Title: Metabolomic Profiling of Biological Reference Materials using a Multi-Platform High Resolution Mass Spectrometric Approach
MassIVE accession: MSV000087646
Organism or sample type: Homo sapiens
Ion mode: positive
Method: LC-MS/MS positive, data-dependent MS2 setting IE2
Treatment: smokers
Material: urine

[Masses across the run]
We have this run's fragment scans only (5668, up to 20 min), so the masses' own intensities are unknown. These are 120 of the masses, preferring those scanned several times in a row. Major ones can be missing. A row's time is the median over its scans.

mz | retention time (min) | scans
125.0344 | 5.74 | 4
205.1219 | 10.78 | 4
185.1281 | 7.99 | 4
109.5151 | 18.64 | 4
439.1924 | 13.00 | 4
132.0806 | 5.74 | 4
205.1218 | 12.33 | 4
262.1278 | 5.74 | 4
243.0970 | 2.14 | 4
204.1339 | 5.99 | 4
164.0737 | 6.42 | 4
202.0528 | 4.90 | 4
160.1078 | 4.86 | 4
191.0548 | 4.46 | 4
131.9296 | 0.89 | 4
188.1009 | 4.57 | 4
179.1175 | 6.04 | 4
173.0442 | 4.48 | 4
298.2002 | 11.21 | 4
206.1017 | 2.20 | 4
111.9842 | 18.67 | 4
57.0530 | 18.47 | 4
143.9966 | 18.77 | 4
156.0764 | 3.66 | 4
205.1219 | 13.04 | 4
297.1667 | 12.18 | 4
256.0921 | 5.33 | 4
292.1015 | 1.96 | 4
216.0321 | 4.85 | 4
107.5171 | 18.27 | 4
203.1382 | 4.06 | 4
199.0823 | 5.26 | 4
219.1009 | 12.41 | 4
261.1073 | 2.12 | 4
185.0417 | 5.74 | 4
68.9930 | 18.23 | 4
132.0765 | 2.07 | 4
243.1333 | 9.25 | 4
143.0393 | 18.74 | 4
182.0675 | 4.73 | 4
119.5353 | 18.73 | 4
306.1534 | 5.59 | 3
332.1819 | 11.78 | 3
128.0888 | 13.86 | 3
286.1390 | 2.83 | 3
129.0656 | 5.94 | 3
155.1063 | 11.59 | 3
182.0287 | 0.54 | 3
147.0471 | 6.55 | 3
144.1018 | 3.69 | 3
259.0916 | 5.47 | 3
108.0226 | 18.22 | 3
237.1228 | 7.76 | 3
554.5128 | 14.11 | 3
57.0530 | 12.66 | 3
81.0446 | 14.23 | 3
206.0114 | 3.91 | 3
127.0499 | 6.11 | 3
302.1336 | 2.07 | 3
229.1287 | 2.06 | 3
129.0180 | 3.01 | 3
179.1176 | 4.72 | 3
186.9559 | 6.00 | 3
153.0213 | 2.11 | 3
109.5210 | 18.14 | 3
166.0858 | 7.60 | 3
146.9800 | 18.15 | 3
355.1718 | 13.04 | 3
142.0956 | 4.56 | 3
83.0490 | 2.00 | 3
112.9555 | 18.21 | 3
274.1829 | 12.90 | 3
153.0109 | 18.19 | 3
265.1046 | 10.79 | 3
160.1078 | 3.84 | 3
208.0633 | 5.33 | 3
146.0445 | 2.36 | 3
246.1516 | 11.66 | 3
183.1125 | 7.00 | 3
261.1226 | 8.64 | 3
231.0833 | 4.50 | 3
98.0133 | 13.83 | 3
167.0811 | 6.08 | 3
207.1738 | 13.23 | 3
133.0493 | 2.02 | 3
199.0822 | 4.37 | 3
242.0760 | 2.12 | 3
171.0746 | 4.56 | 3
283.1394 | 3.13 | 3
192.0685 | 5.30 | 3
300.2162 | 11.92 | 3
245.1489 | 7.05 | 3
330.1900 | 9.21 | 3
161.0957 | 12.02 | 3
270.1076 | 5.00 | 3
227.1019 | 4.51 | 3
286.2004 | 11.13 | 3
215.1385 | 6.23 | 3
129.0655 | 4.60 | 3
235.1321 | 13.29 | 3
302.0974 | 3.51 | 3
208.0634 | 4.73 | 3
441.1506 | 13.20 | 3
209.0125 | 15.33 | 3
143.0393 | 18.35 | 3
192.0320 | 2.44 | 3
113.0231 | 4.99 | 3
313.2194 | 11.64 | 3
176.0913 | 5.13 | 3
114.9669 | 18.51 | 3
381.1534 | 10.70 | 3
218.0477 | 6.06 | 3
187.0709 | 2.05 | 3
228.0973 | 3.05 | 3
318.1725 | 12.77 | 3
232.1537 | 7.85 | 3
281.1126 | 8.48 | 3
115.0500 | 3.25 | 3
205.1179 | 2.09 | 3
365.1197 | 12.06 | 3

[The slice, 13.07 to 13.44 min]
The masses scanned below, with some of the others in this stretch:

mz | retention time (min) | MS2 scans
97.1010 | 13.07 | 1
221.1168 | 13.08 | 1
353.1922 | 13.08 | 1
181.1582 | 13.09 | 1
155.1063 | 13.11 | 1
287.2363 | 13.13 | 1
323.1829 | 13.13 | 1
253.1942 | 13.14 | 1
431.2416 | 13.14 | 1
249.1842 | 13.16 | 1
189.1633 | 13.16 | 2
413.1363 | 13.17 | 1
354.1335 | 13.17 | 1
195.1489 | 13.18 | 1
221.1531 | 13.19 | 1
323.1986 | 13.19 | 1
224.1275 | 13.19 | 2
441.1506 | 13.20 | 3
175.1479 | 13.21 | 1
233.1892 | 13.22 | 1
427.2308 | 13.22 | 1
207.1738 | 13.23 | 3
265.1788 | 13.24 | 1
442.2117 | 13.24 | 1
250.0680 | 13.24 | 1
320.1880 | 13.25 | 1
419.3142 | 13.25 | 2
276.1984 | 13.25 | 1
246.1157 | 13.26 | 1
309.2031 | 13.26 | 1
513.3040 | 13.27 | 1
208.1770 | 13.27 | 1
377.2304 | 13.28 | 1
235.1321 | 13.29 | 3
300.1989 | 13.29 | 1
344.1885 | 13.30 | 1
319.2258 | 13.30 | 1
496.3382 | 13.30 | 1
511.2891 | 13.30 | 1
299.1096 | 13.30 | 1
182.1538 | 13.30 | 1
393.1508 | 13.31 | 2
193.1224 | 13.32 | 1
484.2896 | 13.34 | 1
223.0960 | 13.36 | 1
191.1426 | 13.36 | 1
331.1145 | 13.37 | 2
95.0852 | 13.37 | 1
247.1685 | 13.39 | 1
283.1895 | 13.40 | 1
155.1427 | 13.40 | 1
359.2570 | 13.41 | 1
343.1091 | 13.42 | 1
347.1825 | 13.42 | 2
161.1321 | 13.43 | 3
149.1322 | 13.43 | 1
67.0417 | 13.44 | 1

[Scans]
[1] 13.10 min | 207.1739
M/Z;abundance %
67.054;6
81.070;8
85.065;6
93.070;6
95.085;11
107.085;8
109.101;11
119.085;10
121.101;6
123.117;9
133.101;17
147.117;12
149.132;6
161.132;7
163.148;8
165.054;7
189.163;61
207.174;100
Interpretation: Ion formula C14H23O+; adduct and structure open. (p = 1.00).
Peak assignments:
207.174 C14H23O+ precursor
189.163 C14H21+ loss of H2O
163.148 C12H19+ loss of C2H4O
161.132 C12H17+ loss of C2H6O
149.132 C11H17+ loss of C3H6O
147.117 C11H15+ loss of C3H8O
133.101 C10H13+ loss of C4H10O
123.117 C9H15+ loss of C5H8O
121.101 C9H13+ loss of C5H10O
119.085 C9H11+ loss of C5H12O
109.101 C8H13+ loss of C6H10O
107.085 C8H11+
95.085 C7H11+
93.070 C7H9+
85.065 C5H9O+
81.070 C6H9+
67.054 C5H7+

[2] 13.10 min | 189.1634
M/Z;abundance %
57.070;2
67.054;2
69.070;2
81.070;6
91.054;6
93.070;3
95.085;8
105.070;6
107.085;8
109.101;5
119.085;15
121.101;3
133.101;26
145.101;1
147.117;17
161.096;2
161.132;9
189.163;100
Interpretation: Ion formula C14H21+; adduct and structure open. (p = 1.00).
Peak assignments:
189.163 C14H21+ precursor
161.132 C12H17+ loss of C2H4
147.117 C11H15+ loss of C3H6
145.101 C11H13+ loss of C3H8
133.101 C10H13+ loss of C4H8
121.101 C9H13+ loss of C5H8
119.085 C9H11+ loss of C5H10
109.101 C8H13+ loss of C6H8
107.085 C8H11+ loss of C6H10
105.070 C8H9+ loss of C6H12
95.085 C7H11+ loss of C7H10
93.070 C7H9+ loss of C7H12
91.054 C7H7+ loss of C7H14
81.070 C6H9+
69.070 C5H9+
67.054 C5H7+
57.070 C4H9+

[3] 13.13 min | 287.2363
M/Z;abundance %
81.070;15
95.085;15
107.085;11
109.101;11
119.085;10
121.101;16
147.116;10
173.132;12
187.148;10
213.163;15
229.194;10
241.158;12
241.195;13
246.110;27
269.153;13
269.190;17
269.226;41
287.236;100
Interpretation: Ion formula C20H31O+; adduct and structure open. (p = 1.00).
Peak assignments:
287.236 C20H31O+ precursor
269.226 C20H29+ loss of H2O
241.195 C18H25+ loss of C2H6O
229.194 C17H25+ loss of C3H6O
213.163 C16H21+ loss of C4H10O
187.148 C14H19+
173.132 C13H17+
147.116 C11H15+
121.101 C9H13+
119.085 C9H11+
109.101 C8H13+
107.085 C8H11+
95.085 C7H11+
81.070 C6H9+

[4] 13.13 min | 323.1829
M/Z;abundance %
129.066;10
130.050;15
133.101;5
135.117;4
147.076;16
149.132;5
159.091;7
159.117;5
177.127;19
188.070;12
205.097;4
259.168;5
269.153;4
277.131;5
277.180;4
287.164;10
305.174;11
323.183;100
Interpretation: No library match. No confident formula. Precursor loses CH2O2 + H2O to 259.168. Fragments with one fitting formula: 159.117 C12H15+, 159.091 C10H11N2+, 149.132 C11H17+, 147.076 C5H11N2O3+, 135.117 C10H15+, 133.101 C10H13+, 130.050 C5H8NO3+, 129.066 C5H9N2O2+. Commonly read as 159.091 (tryptophan immonium), though other structures fit.

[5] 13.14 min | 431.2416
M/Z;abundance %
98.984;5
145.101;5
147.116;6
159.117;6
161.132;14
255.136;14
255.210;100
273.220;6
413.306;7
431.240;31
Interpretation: Ion formula C25H35O6+; adduct and structure open. (p = 0.98). Class: Steroids and steroid derivatives.
Peak assignments:
431.240 C25H35O6+ precursor
273.220 C19H29O+
255.210 C19H27+
161.132 C12H17+
159.117 C12H15+
147.116 C11H15+
145.101 C11H13+

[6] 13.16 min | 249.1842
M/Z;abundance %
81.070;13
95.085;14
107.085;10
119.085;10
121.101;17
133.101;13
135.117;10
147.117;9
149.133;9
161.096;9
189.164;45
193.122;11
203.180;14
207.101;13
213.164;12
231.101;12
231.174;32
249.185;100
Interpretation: Ion formula C16H25O2+; adduct and structure open. (p = 1.00).
Peak assignments:
249.185 C16H25O2+ precursor
231.174 C16H23O+ loss of H2O
213.164 C16H21+ loss of 2 H2O
203.180 C15H23+ loss of CH2O2
193.122 C12H17O2+ loss of C4H8
189.164 C14H21+ loss of C2H4O2
161.096 C11H13O+ loss of C5H12O
149.133 C11H17+
147.117 C11H15+
135.117 C10H15+
133.101 C10H13+
121.101 C9H13+
119.085 C9H11+
107.085 C8H11+
95.085 C7H11+
81.070 C6H9+

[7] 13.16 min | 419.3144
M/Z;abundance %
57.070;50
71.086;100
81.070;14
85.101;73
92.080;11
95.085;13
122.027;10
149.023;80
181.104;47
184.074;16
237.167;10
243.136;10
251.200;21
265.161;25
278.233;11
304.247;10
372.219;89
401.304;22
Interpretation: [M+H]+ of C26H42O4; a weak lead is Maxacalcitol, C=C1C(=CC=C2CCCC3(C)C2CCC3C(C)OCCC(C)(C)O)CC(O)CC1O or something close to it. (p = 0.60). Class: Benzene and substituted derivatives.
Peak assignments:
401.304 C26H41O3+ loss of H2O
251.200 C16H27O2+
149.023 C8H5O3+
95.085 C7H11+
85.101 C6H13+
81.070 C6H9+
71.086 C5H11+
57.070 C4H9+
Structure candidates for C26H42O4 [M+H]+, most likely first:
Maxacalcitol, C=C1C(=CC=C2CCCC3(C)C2CCC3C(C)OCCC(C)(C)O)CC(O)CC1O 0.39
Octyl decyl phthalate, CCCCCCCCCCOC(=O)c1ccccc1C(=O)OCCCCCCCC 0.08
Diisononyl phthalate, CC(C)CCCCCCOC(=O)c1ccccc1C(=O)OCCCCCCC(C)C 0.08
none of these 0.45

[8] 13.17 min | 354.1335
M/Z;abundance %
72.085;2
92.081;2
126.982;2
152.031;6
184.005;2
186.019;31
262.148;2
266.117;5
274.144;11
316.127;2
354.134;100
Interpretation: Likely formula C15H25NO5S ([M+Na]+, ion C15H25NNaO5S+). (p = 0.97). Class: Carboxylic acids and derivatives.
Peak assignments:
354.134 C15H25NNaO5S+ precursor
266.117 C12H21NNaO2S+ loss of C3H4O3
186.019 C5H9NNaO3S+
152.031 C5H7NNaO3+
126.982 C3H4NaO2S+

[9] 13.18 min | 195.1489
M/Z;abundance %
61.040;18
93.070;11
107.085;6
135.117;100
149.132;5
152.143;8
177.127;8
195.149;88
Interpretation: Ion formula C11H19N2O+; adduct and structure open. (p = 1.00).
Peak assignments:
195.149 C11H19N2O+ precursor
152.143 C10H18N+ loss of HNCO
135.117 C10H15+ loss of CH4N2O
107.085 C8H11+ loss of C3H8N2O
93.070 C7H9+

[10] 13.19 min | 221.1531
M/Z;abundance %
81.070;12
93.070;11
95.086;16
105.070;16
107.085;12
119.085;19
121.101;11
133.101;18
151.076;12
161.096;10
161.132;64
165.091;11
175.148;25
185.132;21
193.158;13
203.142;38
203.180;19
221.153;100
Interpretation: Ion formula C14H21O2+; adduct and structure open. (p = 1.00).
Peak assignments:
221.153 C14H21O2+ precursor
203.142 C14H19O+ loss of H2O
193.158 C13H21O+ loss of CO
185.132 C14H17+ loss of 2 H2O
175.148 C13H19+ loss of CH2O2
165.091 C10H13O2+ loss of C4H8
161.132 C12H17+ loss of C2H4O2
161.096 C11H13O+ loss of C3H8O
151.076 C9H11O2+ loss of C5H10
133.101 C10H13+ loss of C4H8O2
121.101 C9H13+
119.085 C9H11+
107.085 C8H11+
105.070 C8H9+
95.086 C7H11+
93.070 C7H9+
81.070 C6H9+

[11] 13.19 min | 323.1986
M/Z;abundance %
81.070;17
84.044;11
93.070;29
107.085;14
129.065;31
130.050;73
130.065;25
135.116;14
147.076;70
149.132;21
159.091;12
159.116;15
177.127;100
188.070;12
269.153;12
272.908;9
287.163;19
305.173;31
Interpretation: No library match. No confident formula. Fragments with one fitting formula: 159.116 C12H15+, 159.091 C10H11N2+, 149.132 C11H17+, 147.076 C5H11N2O3+, 135.116 C10H15+, 130.065 C9H8N+, 107.085 C8H11+, 93.070 C7H9+, 84.044 C4H6NO+, 81.070 C6H9+. Commonly read as 130.065 (indole methylene), though other structures fit.

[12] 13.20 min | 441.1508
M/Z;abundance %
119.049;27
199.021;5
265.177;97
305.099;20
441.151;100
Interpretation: Best ion formula, uncertain: C22H26NaO8+. A better scan would help confirm this.

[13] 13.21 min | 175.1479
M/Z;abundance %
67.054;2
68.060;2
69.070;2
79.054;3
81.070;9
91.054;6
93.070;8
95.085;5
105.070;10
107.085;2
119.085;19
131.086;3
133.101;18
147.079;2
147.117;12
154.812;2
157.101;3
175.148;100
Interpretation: Ion formula C13H19+; adduct and structure open. (p = 1.00).
Peak assignments:
175.148 C13H19+ precursor
147.117 C11H15+ loss of C2H4
133.101 C10H13+ loss of C3H6
131.086 C10H11+ loss of C3H8
119.085 C9H11+ loss of C4H8
107.085 C8H11+ loss of C5H8
105.070 C8H9+ loss of C5H10
95.085 C7H11+ loss of C6H8
93.070 C7H9+ loss of C6H10
91.054 C7H7+ loss of C6H12
81.070 C6H9+ loss of C7H10
79.054 C6H7+ loss of C7H12
69.070 C5H9+
67.054 C5H7+

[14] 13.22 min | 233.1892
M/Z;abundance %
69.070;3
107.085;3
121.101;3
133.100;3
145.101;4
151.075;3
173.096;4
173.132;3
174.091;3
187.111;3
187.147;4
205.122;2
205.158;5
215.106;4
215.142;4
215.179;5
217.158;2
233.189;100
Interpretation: Ion formula C16H25O+; adduct and structure open. (p = 1.00).
Peak assignments:
233.189 C16H25O+ precursor
217.158 C15H21O+ loss of CH4
215.179 C16H23+ loss of H2O
205.158 C14H21O+ loss of C2H4
187.147 C14H19+ loss of C2H6O
173.132 C13H17+ loss of C3H8O
145.101 C11H13+ loss of C5H12O
133.100 C10H13+
121.101 C9H13+
107.085 C8H11+
69.070 C5H9+

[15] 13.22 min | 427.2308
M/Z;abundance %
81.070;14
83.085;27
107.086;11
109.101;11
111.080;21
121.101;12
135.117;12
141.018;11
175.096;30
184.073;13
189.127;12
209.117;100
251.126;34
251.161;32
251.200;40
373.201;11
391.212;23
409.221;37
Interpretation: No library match. Tentative formulas, best first: C22H35O8+, score 0.89; C21H32N4NaO4+, score 0.09. Under C22H35O8+: assigned product ions: 409.221 C22H33O7+, 391.212 C22H31O6+, 373.201 C22H29O5+, 251.200 C16H27O2+, 209.117 C12H17O3+, 189.127 C13H17O+, 175.096 C8H15O4+, 141.018 C6H5O4+, 135.117 C10H15+, 121.101 C9H13+, 111.080 C7H11O+, 109.101 C8H13+, 107.086 C8H11+, 83.085 C6H11+, 81.070 C6H9+. Precursor loses H2O to 409.221, C6H8O6 to 251.200.

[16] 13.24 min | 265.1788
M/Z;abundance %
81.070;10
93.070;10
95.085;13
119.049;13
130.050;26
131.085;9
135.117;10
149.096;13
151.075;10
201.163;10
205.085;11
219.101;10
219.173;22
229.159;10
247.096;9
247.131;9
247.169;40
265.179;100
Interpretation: Ion formula C16H25O3+; adduct and structure open. (p = 0.98).
Peak assignments:
265.179 C16H25O3+ precursor
247.169 C16H23O2+ loss of H2O
229.159 C16H21O+ loss of 2 H2O
201.163 C15H21+ loss of CH2O2 + H2O
151.075 C9H11O2+
149.096 C10H13O+
135.117 C10H15+
131.085 C10H11+
119.049 C8H7O+
95.085 C7H11+
93.070 C7H9+
81.070 C6H9+

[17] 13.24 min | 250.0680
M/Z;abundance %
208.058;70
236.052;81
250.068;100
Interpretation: Best ion formula, uncertain: C10H13NNaO5+. (p = 0.74).
Peak assignments:
250.068 C10H13NNaO5+ precursor
236.052 C9H11NNaO5+ loss of CH2
208.058 C8H11NNaO4+ loss of C2H2O

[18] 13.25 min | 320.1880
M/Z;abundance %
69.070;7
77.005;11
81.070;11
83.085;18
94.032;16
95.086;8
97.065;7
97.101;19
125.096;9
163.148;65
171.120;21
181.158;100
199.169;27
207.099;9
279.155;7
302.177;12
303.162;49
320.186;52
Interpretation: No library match. Tentative formulas, best first: C15H30NO4S+, score 0.85. The first would be C15H29NO4S as [M+H]+. Under C15H30NO4S+: peaks explained: 303.162 C15H27O4S+, 302.177 C15H28NO3S+, 199.169 C12H23O2+, 181.158 C12H21O+, 171.120 C10H19S+, 163.148 C12H19+, 125.096 C8H13O+, 97.101 C7H13+, 97.065 C6H9O+, 95.086 C7H11+, 94.032 C2H8NOS+, 83.085 C6H11+, 81.070 C6H9+, 77.005 C2H5OS+, 69.070 C5H9+. Precursor loses NH3 to 303.162, H2O to 302.177.

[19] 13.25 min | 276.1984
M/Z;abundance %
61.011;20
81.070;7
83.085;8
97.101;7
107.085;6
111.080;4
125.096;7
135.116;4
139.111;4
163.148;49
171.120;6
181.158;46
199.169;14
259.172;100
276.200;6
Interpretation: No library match. Tentative formulas, best first: C14H30NO2S+, score 0.90. The first would be C14H29NO2S as [M+H]+. Under C14H30NO2S+: assigned ions: 259.172 C14H27O2S+, 199.169 C12H23O2+, 181.158 C12H21O+, 171.120 C10H19S+, 163.148 C12H19+, 139.111 C9H15O+, 135.116 C10H15+, 125.096 C8H13O+, 111.080 C7H11O+, 107.085 C8H11+, 97.101 C7H13+, 83.085 C6H11+, 81.070 C6H9+, 61.011 C2H5S+. Precursor loses NH3 to 259.172.

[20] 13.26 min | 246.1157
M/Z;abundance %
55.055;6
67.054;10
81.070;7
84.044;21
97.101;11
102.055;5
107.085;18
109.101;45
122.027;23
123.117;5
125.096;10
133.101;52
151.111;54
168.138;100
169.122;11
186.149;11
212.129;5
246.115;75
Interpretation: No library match. Tentative formulas, best first: C11H20NO3S+, score 0.76. The first would be C11H19NO3S as [M+H]+. Under C11H20NO3S+: fragments: 212.129 C11H18NO3+, 186.149 C10H20NO2+, 169.122 C10H17O2+, 168.138 C10H18NO+, 151.111 C10H15O+, 133.101 C10H13+, 125.096 C8H13O+, 123.117 C9H15+, 122.027 C3H8NO2S+, 109.101 C8H13+, 107.085 C8H11+, 102.055 C4H8NO2+, 97.101 C7H13+, 84.044 C4H6NO+, 81.070 C6H9+, 67.054 C5H7+, 55.055 C4H7+.

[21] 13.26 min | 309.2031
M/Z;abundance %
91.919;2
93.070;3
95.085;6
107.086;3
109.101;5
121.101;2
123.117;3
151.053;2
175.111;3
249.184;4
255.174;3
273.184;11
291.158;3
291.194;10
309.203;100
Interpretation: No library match. No confident formula. Fragments with one fitting formula: 123.117 C9H15+, 109.101 C8H13+, 107.086 C8H11+, 95.085 C7H11+, 93.070 C7H9+.

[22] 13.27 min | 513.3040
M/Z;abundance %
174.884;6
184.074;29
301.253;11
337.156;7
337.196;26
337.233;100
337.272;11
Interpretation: Best ion formula, uncertain: C27H45O9+. Another ion of the same compound would help confirm this. Much of the strong signal is not assigned to this ion.

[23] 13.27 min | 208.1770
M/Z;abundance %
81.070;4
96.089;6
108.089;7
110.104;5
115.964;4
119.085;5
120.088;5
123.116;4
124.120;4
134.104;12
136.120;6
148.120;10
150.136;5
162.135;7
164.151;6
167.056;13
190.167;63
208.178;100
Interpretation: Ion formula C14H23O+; adduct and structure open. What was isolated is the M+1 isotope of that ion.

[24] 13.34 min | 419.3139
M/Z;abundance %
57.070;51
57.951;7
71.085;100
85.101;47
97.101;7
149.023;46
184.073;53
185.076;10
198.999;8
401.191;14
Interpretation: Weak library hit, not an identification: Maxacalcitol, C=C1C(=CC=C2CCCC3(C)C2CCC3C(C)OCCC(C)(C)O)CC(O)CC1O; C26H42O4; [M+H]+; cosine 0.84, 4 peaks. Tentative formulas, best first: C26H43O4+, score 0.62. The first would be C26H42O4 as [M+H]+. Under C26H43O4+: assigned ions: 149.023 C8H5O3+, 97.101 C7H13+, 85.101 C6H13+, 71.085 C5H11+, 57.070 C4H9+.

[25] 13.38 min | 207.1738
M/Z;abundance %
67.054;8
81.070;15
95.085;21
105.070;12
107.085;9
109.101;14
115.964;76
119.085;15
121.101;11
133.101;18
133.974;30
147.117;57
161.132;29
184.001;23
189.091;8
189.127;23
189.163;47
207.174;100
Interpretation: Likely formula C14H22O ([M+H]+, ion C14H23O+). (p = 0.86).
Peak assignments:
207.174 C14H23O+ precursor
189.163 C14H21+ loss of H2O
161.132 C12H17+ loss of C2H6O
147.117 C11H15+ loss of C3H8O
133.101 C10H13+ loss of C4H10O
121.101 C9H13+ loss of C5H10O
119.085 C9H11+ loss of C5H12O
109.101 C8H13+ loss of C6H10O
107.085 C8H11+
105.070 C8H9+
95.085 C7H11+
81.070 C6H9+
67.054 C5H7+

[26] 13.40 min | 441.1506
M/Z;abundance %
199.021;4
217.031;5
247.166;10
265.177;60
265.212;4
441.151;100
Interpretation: Best ion formula, uncertain: C22H26NaO8+. A better scan would help confirm this.

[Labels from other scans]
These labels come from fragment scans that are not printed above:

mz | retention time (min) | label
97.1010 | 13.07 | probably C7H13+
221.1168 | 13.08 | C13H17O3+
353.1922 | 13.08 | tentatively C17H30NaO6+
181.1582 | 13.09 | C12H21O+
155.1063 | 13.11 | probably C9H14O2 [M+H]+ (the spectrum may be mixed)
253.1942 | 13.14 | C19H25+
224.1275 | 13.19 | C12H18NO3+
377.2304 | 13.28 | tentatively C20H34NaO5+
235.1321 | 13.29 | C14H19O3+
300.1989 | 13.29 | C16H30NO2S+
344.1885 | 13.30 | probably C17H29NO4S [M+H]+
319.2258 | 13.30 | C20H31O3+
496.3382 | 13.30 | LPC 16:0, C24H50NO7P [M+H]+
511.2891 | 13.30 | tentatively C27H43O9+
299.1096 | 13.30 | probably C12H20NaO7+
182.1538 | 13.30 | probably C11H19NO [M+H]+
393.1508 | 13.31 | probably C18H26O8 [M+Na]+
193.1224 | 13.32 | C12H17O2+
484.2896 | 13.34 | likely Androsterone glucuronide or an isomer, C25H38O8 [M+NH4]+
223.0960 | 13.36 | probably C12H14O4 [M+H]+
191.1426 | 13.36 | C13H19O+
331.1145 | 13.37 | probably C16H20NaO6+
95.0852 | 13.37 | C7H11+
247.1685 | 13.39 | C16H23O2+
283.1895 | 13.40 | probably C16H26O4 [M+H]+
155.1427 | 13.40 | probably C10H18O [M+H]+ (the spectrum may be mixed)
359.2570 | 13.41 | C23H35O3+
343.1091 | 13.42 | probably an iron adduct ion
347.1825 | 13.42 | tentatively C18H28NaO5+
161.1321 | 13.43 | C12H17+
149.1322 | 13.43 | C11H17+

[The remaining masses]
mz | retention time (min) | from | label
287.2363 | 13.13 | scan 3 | C20H31O+
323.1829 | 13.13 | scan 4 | unassigned
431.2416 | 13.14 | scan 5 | C25H35O6+
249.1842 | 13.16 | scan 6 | C16H25O2+
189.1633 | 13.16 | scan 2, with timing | probably [M+H-H2O]+ of the molecule that gives 207.1738 (C14H22O)
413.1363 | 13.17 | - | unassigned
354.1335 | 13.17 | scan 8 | probably C15H25NO5S [M+Na]+
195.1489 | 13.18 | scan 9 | C11H19N2O+
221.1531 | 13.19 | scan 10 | C14H21O2+
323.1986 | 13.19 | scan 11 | unassigned
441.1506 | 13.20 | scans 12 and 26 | tentatively C22H26NaO8+
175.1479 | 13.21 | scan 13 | C13H19+
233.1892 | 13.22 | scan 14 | C16H25O+
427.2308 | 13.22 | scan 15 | unassigned
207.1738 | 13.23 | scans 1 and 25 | probably C14H22O [M+H]+
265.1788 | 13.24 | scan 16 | C16H25O3+
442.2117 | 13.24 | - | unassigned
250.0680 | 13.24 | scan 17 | tentatively C10H13NNaO5+
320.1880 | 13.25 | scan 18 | unassigned
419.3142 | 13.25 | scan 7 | tentatively Maxacalcitol or an isomer, C26H42O4 [M+H]+
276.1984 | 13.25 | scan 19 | unassigned
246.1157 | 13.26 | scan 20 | unassigned
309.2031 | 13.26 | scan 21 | unassigned
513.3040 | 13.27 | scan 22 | tentatively C27H45O9+ (the spectrum may be mixed)
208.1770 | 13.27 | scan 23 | perhaps an isotope peak of C14H23O+
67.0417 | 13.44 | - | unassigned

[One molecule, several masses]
- At 13.23 min, 2 masses probably come from one molecule, C14H22O: 207.1738 [M+H]+ and 189.1633 [M+H-H2O]+.